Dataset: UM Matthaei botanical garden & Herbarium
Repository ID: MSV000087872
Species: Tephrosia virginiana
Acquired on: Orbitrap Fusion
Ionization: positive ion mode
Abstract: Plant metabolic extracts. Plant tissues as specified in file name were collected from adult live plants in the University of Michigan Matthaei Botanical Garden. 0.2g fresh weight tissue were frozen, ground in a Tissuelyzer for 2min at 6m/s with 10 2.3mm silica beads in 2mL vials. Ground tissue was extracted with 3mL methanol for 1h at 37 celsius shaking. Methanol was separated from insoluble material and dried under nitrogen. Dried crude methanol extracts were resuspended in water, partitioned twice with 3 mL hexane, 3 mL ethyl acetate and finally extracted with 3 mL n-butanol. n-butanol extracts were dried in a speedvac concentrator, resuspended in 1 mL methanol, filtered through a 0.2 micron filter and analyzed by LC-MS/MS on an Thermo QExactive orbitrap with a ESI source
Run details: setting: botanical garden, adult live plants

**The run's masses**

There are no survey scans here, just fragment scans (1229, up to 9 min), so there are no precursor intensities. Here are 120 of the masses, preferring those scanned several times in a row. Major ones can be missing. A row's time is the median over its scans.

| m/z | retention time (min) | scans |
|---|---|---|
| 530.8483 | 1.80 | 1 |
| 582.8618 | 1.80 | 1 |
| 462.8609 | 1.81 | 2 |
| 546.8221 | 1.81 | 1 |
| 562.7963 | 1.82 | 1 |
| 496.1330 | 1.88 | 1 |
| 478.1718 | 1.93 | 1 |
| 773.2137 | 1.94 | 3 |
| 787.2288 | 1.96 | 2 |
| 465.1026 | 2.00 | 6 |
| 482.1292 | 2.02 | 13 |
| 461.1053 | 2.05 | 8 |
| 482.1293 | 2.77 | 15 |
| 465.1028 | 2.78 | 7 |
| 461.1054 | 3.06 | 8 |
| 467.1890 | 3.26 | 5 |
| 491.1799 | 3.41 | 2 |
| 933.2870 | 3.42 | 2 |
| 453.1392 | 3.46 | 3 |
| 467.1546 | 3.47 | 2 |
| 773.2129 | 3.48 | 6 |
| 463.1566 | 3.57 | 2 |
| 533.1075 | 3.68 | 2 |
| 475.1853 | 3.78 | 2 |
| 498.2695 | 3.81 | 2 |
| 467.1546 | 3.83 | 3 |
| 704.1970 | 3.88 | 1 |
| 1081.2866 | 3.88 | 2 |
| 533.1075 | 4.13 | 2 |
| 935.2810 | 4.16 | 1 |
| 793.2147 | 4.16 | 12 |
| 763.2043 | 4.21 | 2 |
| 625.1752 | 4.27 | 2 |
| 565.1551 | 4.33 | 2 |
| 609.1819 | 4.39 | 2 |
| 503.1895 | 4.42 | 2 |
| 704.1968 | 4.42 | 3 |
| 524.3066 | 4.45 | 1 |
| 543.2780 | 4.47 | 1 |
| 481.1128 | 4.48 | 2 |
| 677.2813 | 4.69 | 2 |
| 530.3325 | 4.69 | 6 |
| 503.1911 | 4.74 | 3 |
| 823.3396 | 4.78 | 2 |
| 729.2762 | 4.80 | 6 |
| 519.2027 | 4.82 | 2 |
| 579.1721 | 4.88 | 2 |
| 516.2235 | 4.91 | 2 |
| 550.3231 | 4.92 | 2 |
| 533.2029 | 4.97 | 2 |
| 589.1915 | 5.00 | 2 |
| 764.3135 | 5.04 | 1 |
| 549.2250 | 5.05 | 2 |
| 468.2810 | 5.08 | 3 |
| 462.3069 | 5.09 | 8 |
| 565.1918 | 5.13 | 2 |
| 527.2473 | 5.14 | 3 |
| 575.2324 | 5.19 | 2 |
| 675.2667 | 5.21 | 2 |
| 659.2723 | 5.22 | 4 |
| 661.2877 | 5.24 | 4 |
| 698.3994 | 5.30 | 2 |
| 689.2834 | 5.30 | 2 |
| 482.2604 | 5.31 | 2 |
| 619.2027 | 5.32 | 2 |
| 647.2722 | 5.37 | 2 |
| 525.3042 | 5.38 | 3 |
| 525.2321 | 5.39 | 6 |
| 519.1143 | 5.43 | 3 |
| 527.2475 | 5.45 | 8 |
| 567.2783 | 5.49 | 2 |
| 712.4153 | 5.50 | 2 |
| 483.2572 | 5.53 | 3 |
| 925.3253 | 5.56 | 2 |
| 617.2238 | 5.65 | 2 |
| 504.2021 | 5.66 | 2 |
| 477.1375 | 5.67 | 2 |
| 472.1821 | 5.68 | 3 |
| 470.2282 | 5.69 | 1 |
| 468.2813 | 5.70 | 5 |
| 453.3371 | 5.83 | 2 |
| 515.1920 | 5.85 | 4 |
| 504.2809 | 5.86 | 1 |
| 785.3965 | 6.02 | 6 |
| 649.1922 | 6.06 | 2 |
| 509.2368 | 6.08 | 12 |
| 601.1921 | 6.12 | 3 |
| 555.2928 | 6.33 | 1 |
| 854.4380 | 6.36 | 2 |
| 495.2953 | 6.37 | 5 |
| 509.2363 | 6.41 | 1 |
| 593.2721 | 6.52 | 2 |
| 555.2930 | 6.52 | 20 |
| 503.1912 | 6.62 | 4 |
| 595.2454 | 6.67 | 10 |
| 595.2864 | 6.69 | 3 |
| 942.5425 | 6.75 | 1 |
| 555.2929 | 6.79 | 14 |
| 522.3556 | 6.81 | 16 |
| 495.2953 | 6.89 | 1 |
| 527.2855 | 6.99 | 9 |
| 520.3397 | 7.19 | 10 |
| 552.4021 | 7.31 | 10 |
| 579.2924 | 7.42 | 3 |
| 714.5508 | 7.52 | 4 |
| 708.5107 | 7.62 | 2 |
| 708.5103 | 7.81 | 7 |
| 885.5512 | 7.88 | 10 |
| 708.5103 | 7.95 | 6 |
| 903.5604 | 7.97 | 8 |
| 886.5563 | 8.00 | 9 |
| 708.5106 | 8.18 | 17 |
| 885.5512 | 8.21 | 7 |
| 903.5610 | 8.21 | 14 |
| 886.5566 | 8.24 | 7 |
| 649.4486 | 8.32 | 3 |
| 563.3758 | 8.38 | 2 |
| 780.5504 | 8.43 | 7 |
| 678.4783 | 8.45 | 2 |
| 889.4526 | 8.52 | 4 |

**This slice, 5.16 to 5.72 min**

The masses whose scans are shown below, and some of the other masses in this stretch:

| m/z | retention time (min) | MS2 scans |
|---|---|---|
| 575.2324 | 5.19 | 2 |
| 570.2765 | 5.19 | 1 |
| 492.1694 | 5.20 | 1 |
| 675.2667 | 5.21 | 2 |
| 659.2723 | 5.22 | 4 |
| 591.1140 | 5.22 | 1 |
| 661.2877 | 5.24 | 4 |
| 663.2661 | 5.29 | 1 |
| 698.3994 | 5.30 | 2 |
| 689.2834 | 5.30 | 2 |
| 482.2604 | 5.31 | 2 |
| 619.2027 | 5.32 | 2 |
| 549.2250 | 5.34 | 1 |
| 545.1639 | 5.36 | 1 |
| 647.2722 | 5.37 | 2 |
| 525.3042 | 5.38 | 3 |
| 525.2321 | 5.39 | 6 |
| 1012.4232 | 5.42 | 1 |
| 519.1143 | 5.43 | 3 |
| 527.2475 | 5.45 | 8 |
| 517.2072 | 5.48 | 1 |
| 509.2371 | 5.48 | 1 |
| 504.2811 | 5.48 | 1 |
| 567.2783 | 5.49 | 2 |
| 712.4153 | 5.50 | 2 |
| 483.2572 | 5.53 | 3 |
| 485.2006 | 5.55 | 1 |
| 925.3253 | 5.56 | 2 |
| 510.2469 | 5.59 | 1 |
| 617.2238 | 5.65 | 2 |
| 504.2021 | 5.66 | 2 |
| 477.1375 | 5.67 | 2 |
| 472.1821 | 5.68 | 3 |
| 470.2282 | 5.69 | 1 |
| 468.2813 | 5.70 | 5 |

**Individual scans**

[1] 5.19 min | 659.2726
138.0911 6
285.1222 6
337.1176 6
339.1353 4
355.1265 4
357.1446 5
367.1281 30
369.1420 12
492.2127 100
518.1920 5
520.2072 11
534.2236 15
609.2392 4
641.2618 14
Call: Ion formula probably C35H39N4O9+.
Peak formulas, by exact mass: 138.0911 C8H12NO+ | 337.1176 C19H17N2O4+ | 339.1353 C19H19N2O4+ | 355.1265 C14H19N4O7+ | 357.1446 C19H21N2O5+ | 369.1420 C15H21N4O7+ | 492.2127 C27H30N3O6+ | 518.1920 C28H28N3O7+ | 520.2072 C28H30N3O7+ | 534.2236 C29H32N3O7+ | 609.2392 C34H33N4O7+ | 641.2618 C35H37N4O8+ loss of H2O

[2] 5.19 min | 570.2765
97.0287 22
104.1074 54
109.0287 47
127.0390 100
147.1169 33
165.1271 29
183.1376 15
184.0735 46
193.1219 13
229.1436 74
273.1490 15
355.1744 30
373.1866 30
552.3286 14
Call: Small ions: 147.1169 C11H15+, 104.1074 C5H14NO+, 97.0287 C5H5O2+. Often a marker: 104.1074 (choline); isomers are possible.

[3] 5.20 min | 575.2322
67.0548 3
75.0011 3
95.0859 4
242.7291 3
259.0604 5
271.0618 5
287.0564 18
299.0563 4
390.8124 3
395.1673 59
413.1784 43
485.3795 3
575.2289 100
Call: Small ions: 95.0859 C7H11+, 67.0548 C5H7+.

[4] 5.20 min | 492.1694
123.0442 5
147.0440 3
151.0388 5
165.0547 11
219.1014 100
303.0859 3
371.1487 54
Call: Candidate ion formulas, none certain: C24H32NO6P2+ 0.19.

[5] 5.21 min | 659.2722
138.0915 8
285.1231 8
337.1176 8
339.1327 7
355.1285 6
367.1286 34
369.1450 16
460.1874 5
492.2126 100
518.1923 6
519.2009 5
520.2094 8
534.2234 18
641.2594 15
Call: Ion formula probably C35H39N4O9+.
Peak formulas, by exact mass: 138.0915 C8H12NO+ | 285.1231 C16H17N2O3+ | 355.1285 C19H19N2O5+ | 367.1286 C20H19N2O5+ | 369.1450 C20H21N2O5+ | 460.1874 C26H26N3O5+ | 492.2126 C27H30N3O6+ | 518.1923 C28H28N3O7+ | 519.2009 C30H31O8+ | 520.2094 C28H30N3O7+ | 534.2234 C29H32N3O7+ | 641.2594 C35H37N4O8+ loss of H2O

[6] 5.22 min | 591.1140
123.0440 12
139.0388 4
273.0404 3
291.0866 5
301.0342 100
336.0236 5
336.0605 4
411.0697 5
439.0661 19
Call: Ion formula probably C30H23O13+.
Peak formulas, by exact mass: 123.0440 C7H7O2+ | 291.0866 C15H15O6+ | 301.0342 C15H9O7+ | 439.0661 C22H15O10+

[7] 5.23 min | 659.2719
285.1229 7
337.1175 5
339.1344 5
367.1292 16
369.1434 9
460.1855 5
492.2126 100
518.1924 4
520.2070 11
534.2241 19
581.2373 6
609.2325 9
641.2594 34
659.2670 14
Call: Ion formula probably C35H39N4O9+.
Peak formulas, by exact mass: 285.1229 C16H17N2O3+ | 339.1344 C19H19N2O4+ | 367.1292 C20H19N2O5+ | 492.2126 C27H30N3O6+ | 518.1924 C28H28N3O7+ | 520.2070 C28H30N3O7+ | 534.2241 C29H32N3O7+ | 641.2594 C35H37N4O8+ loss of H2O | 659.2670 precursor

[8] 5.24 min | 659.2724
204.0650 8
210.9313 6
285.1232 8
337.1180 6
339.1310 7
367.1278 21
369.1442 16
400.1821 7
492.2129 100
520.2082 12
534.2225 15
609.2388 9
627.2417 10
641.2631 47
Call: Ion formula probably C35H39N4O9+.
Peak formulas, by exact mass: 285.1232 C16H17N2O3+ | 337.1180 C19H17N2O4+ | 339.1310 C14H19N4O6+ | 369.1442 C20H21N2O5+ | 400.1821 C28H22N3+ | 492.2129 C27H30N3O6+ | 520.2082 C28H30N3O7+ | 534.2225 C29H32N3O7+ | 609.2388 C34H33N4O7+ | 641.2631 C35H37N4O8+ loss of H2O

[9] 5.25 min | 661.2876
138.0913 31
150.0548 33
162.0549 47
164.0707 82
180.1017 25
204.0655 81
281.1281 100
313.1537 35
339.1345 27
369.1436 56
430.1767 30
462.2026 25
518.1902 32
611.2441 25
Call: Likely formula C35H40N4O9 ([M+H]+, ion C35H41N4O9+). A better scan would help confirm this.
Peak formulas, by exact mass: 138.0913 C8H12NO+ | 150.0548 C8H8NO2+ | 162.0549 C9H8NO2+ | 164.0707 C9H10NO2+ | 180.1017 C10H14NO2+ | 204.0655 C11H10NO3+ | 281.1281 C17H17N2O2+ | 313.1537 C15H23NO6+• | 339.1345 C19H19N2O4+ | 430.1767 C25H24N3O4+ | 462.2026 C26H28N3O5+

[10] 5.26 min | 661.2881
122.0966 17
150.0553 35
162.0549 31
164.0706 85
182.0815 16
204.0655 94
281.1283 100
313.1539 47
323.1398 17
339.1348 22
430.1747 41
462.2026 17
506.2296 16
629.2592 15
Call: Likely formula C35H40N4O9 ([M+H]+, ion C35H41N4O9+). A better scan would help confirm this.
Peak formulas, by exact mass: 122.0966 C8H12N+ | 150.0553 C8H8NO2+ | 162.0549 C9H8NO2+ | 164.0706 C9H10NO2+ | 182.0815 C9H12NO3+ | 204.0655 C11H10NO3+ | 281.1283 C17H17N2O2+ | 313.1539 C15H23NO6+• | 323.1398 C19H19N2O3+ | 339.1348 C19H19N2O4+ | 430.1747 C22H26N2O7+• | 462.2026 C26H28N3O5+ | 506.2296 C28H32N3O6+ | 629.2592 C34H37N4O8+ loss of CH4O

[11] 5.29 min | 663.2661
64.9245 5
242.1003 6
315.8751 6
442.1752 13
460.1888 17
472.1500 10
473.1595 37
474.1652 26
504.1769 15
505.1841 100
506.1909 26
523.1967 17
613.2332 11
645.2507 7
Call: Ion formula probably C34H39N4O10+.
Peak formulas, by exact mass: 460.1888 C26H26N3O5+ | 472.1500 C26H22N3O6+ | 504.1769 C27H26N3O7+ | 505.1841 C24H29N2O10+ | 506.1909 C24H30N2O10+• | 523.1967 C29H31O9+ | 613.2332 C33H33N4O8+

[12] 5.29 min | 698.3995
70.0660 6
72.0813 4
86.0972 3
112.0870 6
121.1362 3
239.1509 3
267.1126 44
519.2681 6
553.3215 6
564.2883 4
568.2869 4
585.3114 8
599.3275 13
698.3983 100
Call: Small ions: 112.0870 C5H10N3+, 86.0972 C5H12N+, 72.0813 C4H10N+, 70.0660 C4H8N+.

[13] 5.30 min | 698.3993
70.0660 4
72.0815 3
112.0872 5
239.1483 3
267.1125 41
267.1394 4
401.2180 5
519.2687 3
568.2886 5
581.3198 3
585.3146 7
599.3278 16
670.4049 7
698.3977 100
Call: Neutral losses: CO to 670.4049. Small ions: 112.0872 C5H10N3+, 72.0815 C4H10N+, 70.0660 C4H8N+.

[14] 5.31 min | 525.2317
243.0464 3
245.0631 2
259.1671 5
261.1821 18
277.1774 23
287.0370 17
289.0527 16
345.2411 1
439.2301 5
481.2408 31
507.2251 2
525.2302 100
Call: Likely formula C24H38O11 ([M+Na]+, ion C24H38NaO11+).
Peak formulas, by exact mass: 245.0631 C8H14NaO7+ | 259.1671 C15H24NaO2+ | 261.1821 C15H26NaO2+ | 277.1774 C15H26NaO3+ | 287.0370 C9H12NaO9+ | 289.0527 C9H14NaO9+ | 439.2301 C21H36NaO8+ loss of C3H2O3 | 481.2408 C23H38NaO9+ loss of CO2 | 525.2302 precursor

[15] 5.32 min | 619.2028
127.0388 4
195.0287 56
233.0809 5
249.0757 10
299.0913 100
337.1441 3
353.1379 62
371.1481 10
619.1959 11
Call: Ion formula probably C30H35O14+. A better scan would help confirm this.
Peak formulas, by exact mass: 127.0388 C6H7O3+ | 195.0287 C9H7O5+ | 233.0809 C13H13O4+ | 249.0757 C13H13O5+ | 299.0913 C17H15O5+ | 353.1379 C21H21O5+ | 371.1481 C21H23O6+

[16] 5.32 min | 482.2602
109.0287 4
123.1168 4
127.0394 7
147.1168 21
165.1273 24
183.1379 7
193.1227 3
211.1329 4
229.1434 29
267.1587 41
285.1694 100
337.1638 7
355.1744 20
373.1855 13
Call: Ion formula probably C21H40NO11+.
Peak formulas, by exact mass: 127.0394 C6H7O3+ | 147.1168 C11H15+ | 165.1273 C11H17O+ | 183.1379 C11H19O2+ | 211.1329 C12H19O3+ | 229.1434 C12H21O4+ | 285.1694 C15H25O5+ | 355.1744 C18H27O7+ | 373.1855 C18H29O8+

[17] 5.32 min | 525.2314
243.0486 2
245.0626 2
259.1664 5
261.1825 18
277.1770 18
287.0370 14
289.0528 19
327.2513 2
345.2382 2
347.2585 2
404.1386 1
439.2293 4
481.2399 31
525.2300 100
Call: Likely formula C24H38O11 ([M+Na]+, ion C24H38NaO11+).
Peak formulas, by exact mass: 243.0486 C8H12NaO7+ | 259.1664 C15H24NaO2+ | 261.1825 C15H26NaO2+ | 277.1770 C15H26NaO3+ | 287.0370 C9H12NaO9+ | 289.0528 C9H14NaO9+ | 439.2293 C21H36NaO8+ loss of C3H2O3 | 481.2399 C23H38NaO9+ loss of CO2 | 525.2300 precursor

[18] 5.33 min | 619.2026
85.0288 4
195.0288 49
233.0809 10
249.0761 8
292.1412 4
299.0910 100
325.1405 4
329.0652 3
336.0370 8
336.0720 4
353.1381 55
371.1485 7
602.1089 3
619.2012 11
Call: Ion formula probably C30H35O14+. A better scan would help confirm this.
Peak formulas, by exact mass: 195.0288 C9H7O5+ | 233.0809 C13H13O4+ | 249.0761 C13H13O5+ | 299.0910 C17H15O5+ | 353.1381 C21H21O5+ | 371.1485 C21H23O6+ | 619.2012 precursor

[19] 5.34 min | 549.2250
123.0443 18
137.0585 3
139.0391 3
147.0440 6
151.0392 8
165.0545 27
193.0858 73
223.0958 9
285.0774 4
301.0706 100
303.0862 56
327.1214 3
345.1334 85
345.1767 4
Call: Candidate ion formulas, none certain: C33H34NaO6+ 0.16.

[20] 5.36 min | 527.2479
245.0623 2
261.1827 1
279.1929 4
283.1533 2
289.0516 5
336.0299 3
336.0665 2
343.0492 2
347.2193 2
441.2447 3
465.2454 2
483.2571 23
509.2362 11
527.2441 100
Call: Candidate ion formulas, none certain: C25H36N4NaO7+ 0.11.

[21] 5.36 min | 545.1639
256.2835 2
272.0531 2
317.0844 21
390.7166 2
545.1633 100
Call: Likely formula C25H30O12 ([M+Na]+, ion C25H30NaO12+). A better scan would help confirm this.
Peak formulas, by exact mass: 317.0844 C11H18NaO9+ | 545.1633 precursor

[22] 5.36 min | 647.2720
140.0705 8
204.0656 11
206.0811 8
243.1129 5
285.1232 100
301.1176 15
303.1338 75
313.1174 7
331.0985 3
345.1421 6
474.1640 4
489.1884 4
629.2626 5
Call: Ion formula probably C33H43O13+. Another ion of the same compound would help confirm this. Some main peaks are unassigned, so the spectrum may be mixed.

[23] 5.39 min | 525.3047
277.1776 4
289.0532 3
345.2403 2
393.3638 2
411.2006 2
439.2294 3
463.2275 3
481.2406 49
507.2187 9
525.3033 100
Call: Ion formula probably C26H46NaO9+.
Peak formulas, by exact mass: 277.1776 C15H26NaO3+ | 289.0532 C9H14NaO9+ | 439.2294 C21H36NaO8+ loss of C5H10O | 481.2406 C23H38NaO9+ loss of C3H8 | 525.3033 precursor

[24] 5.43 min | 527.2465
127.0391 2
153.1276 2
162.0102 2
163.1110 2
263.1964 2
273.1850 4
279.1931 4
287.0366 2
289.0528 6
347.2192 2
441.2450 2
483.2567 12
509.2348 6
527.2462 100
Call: Ion formula probably C24H40NaO11+.
Peak formulas, by exact mass: 127.0391 C6H7O3+ | 153.1276 C10H17O+ | 273.1850 C18H25O2+ | 279.1931 C15H28NaO3+ | 289.0528 C9H14NaO9+ | 347.2192 C19H32NaO4+ | 441.2450 C21H38NaO8+ loss of C3H2O3 | 483.2567 C23H40NaO9+ loss of CO2 | 509.2348 C24H38NaO10+ loss of H2O | 527.2462 precursor

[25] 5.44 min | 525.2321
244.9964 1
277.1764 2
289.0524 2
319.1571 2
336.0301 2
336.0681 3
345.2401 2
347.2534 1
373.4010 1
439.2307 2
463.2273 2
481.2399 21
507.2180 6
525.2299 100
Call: Likely formula C24H38O11 ([M+Na]+, ion C24H38NaO11+). A better scan would help confirm this.
Peak formulas, by exact mass: 289.0524 C9H14NaO9+ | 345.2401 C20H34NaO3+ | 439.2307 C21H36NaO8+ loss of C3H2O3 | 481.2399 C23H38NaO9+ loss of CO2 | 525.2299 precursor

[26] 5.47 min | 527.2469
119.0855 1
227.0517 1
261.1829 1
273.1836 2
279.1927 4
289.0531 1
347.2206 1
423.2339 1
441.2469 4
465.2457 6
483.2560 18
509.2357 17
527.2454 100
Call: Likely formula C24H40O11 ([M+Na]+, ion C24H40NaO11+).
Peak formulas, by exact mass: 273.1836 C16H26NaO2+ | 279.1927 C15H28NaO3+ | 289.0531 C9H14NaO9+ | 347.2206 C19H32NaO4+ | 441.2469 C21H38NaO8+ loss of C3H2O3 | 465.2457 C23H38NaO8+ loss of CH2O3 | 483.2560 C23H40NaO9+ loss of CO2 | 509.2357 C24H38NaO10+ loss of H2O | 527.2454 precursor

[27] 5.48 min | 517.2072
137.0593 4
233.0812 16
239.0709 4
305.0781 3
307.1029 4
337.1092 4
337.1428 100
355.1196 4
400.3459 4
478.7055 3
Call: Ion formula probably C27H33O10+.
Peak formulas, by exact mass: 233.0812 C13H13O4+ | 239.0709 C15H11O3+ | 337.1092 C20H17O5+ | 337.1428 C21H21O4+

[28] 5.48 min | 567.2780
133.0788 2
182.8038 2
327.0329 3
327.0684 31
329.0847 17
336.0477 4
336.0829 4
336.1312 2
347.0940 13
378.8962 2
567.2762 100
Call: Ion formula probably C27H44NaO11+.
Peak formulas, by exact mass: 327.0329 C11H12NaO10+ | 327.0684 C12H16NaO9+ | 329.0847 C12H18NaO9+ | 336.0829 C14H17NaO8+• | 567.2762 precursor

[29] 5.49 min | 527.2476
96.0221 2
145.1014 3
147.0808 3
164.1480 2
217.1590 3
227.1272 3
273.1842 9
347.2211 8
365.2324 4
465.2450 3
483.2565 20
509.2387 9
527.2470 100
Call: The ion is C24H40NaO11+. A better scan would help confirm this.
Peak formulas, by exact mass: 145.1014 C11H13+ | 147.0808 C10H11O+ | 217.1590 C15H21O+ | 227.1272 C10H20NaO4+ | 273.1842 C16H26NaO2+ | 465.2450 C23H38NaO8+ loss of CH2O3 | 483.2565 C23H40NaO9+ loss of CO2 | 509.2387 C24H38NaO10+ loss of H2O | 527.2470 precursor

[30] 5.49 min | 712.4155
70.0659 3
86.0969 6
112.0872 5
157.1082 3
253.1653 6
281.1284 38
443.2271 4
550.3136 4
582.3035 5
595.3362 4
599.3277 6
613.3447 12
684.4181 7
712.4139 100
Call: Small ions: 157.1082 C6H13N4O+, 112.0872 C5H10N3+, 86.0969 C5H12N+, 70.0659 C4H8N+. Often a marker: 86.0969 (leucine or isoleucine immonium); isomers are possible.

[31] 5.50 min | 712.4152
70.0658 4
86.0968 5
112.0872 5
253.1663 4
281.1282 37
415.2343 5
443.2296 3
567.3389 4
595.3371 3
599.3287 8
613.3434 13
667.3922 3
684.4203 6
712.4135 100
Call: Neutral losses: CO to 684.4203. Small ions: 112.0872 C5H10N3+, 86.0968 C5H12N+, 70.0658 C4H8N+.

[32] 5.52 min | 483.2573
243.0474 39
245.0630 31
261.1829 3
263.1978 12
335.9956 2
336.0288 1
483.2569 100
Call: Ion formula probably C23H40NaO9+.
Peak formulas, by exact mass: 243.0474 C8H12NaO7+ | 245.0630 C8H14NaO7+ | 261.1829 C15H26NaO2+ | 263.1978 C15H28NaO2+ | 483.2569 precursor

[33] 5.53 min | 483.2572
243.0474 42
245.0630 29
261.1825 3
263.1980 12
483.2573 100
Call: Ion formula probably C23H40NaO9+.
Peak formulas, by exact mass: 243.0474 C8H12NaO7+ | 245.0630 C8H14NaO7+ | 261.1825 C15H26NaO2+ | 263.1980 C15H28NaO2+ | 483.2573 precursor

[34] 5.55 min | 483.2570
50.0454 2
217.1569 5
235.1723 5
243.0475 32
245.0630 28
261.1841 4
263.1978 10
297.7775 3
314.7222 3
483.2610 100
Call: Ion formula probably C23H40NaO9+.
Peak formulas, by exact mass: 217.1569 C13H22NaO+ | 243.0475 C8H12NaO7+ | 245.0630 C8H14NaO7+ | 261.1841 C15H26NaO2+ | 263.1978 C15H28NaO2+ | 483.2610 precursor

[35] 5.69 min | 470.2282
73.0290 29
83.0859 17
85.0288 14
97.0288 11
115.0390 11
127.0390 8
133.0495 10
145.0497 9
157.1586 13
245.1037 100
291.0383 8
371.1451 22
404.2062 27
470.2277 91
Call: Small ions: 115.0390 C5H7O3+, 97.0288 C5H5O2+, 85.0288 C4H5O2+, 83.0859 C6H11+, 73.0290 C3H5O2+.

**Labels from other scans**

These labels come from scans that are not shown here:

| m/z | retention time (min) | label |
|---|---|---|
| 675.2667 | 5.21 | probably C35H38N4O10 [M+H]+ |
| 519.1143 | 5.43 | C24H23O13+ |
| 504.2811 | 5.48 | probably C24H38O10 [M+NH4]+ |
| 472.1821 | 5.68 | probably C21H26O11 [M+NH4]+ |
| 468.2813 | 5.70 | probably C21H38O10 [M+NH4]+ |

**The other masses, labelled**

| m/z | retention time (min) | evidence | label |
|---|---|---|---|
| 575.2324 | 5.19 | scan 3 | unassigned |
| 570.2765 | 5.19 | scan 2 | unassigned |
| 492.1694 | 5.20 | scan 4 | unassigned |
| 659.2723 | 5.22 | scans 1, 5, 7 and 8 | tentatively C35H39N4O9+ |
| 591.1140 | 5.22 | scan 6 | tentatively C30H23O13+ |
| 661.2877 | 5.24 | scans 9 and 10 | probably C35H40N4O9 [M+H]+ |
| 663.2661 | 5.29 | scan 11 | tentatively C34H39N4O10+ |
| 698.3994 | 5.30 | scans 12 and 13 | unassigned |
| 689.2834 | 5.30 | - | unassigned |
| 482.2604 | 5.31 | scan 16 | tentatively C21H40NO11+ |
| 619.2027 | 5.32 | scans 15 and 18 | tentatively C30H35O14+ |
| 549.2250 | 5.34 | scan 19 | unassigned |
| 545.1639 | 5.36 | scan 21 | probably C25H30O12 [M+Na]+ |
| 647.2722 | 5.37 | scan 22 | tentatively C33H43O13+ (the spectrum may be mixed) |
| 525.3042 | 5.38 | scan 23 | tentatively C26H46NaO9+ |
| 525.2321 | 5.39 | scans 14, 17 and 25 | probably C24H38O11 [M+Na]+ |
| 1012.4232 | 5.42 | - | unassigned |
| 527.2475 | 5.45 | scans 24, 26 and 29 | probably C24H40O11 [M+Na]+ |
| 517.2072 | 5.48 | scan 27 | tentatively C27H33O10+ |
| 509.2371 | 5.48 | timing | probably [M+Na]+ of the molecule that gives 504.2811 (C24H38O10) |
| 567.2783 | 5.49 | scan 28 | tentatively C27H44NaO11+ |
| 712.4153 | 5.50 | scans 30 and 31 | unassigned |
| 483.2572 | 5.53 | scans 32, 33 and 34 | tentatively C23H40NaO9+ |
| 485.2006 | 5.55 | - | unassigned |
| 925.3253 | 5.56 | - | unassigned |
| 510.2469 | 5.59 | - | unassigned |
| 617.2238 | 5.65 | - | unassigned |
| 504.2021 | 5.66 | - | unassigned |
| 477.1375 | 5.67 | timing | probably [M+Na]+ of the molecule that gives 472.1821 (C21H26O11) |
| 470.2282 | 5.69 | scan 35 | unassigned |

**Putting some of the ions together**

- At 5.48 min, 2 masses probably come from one molecule, C24H38O10: 504.2811 [M+NH4]+ and 509.2371 [M+Na]+.
- At 5.68 min, 2 masses probably come from one molecule, C21H26O11: 472.1821 [M+NH4]+ and 477.1375 [M+Na]+.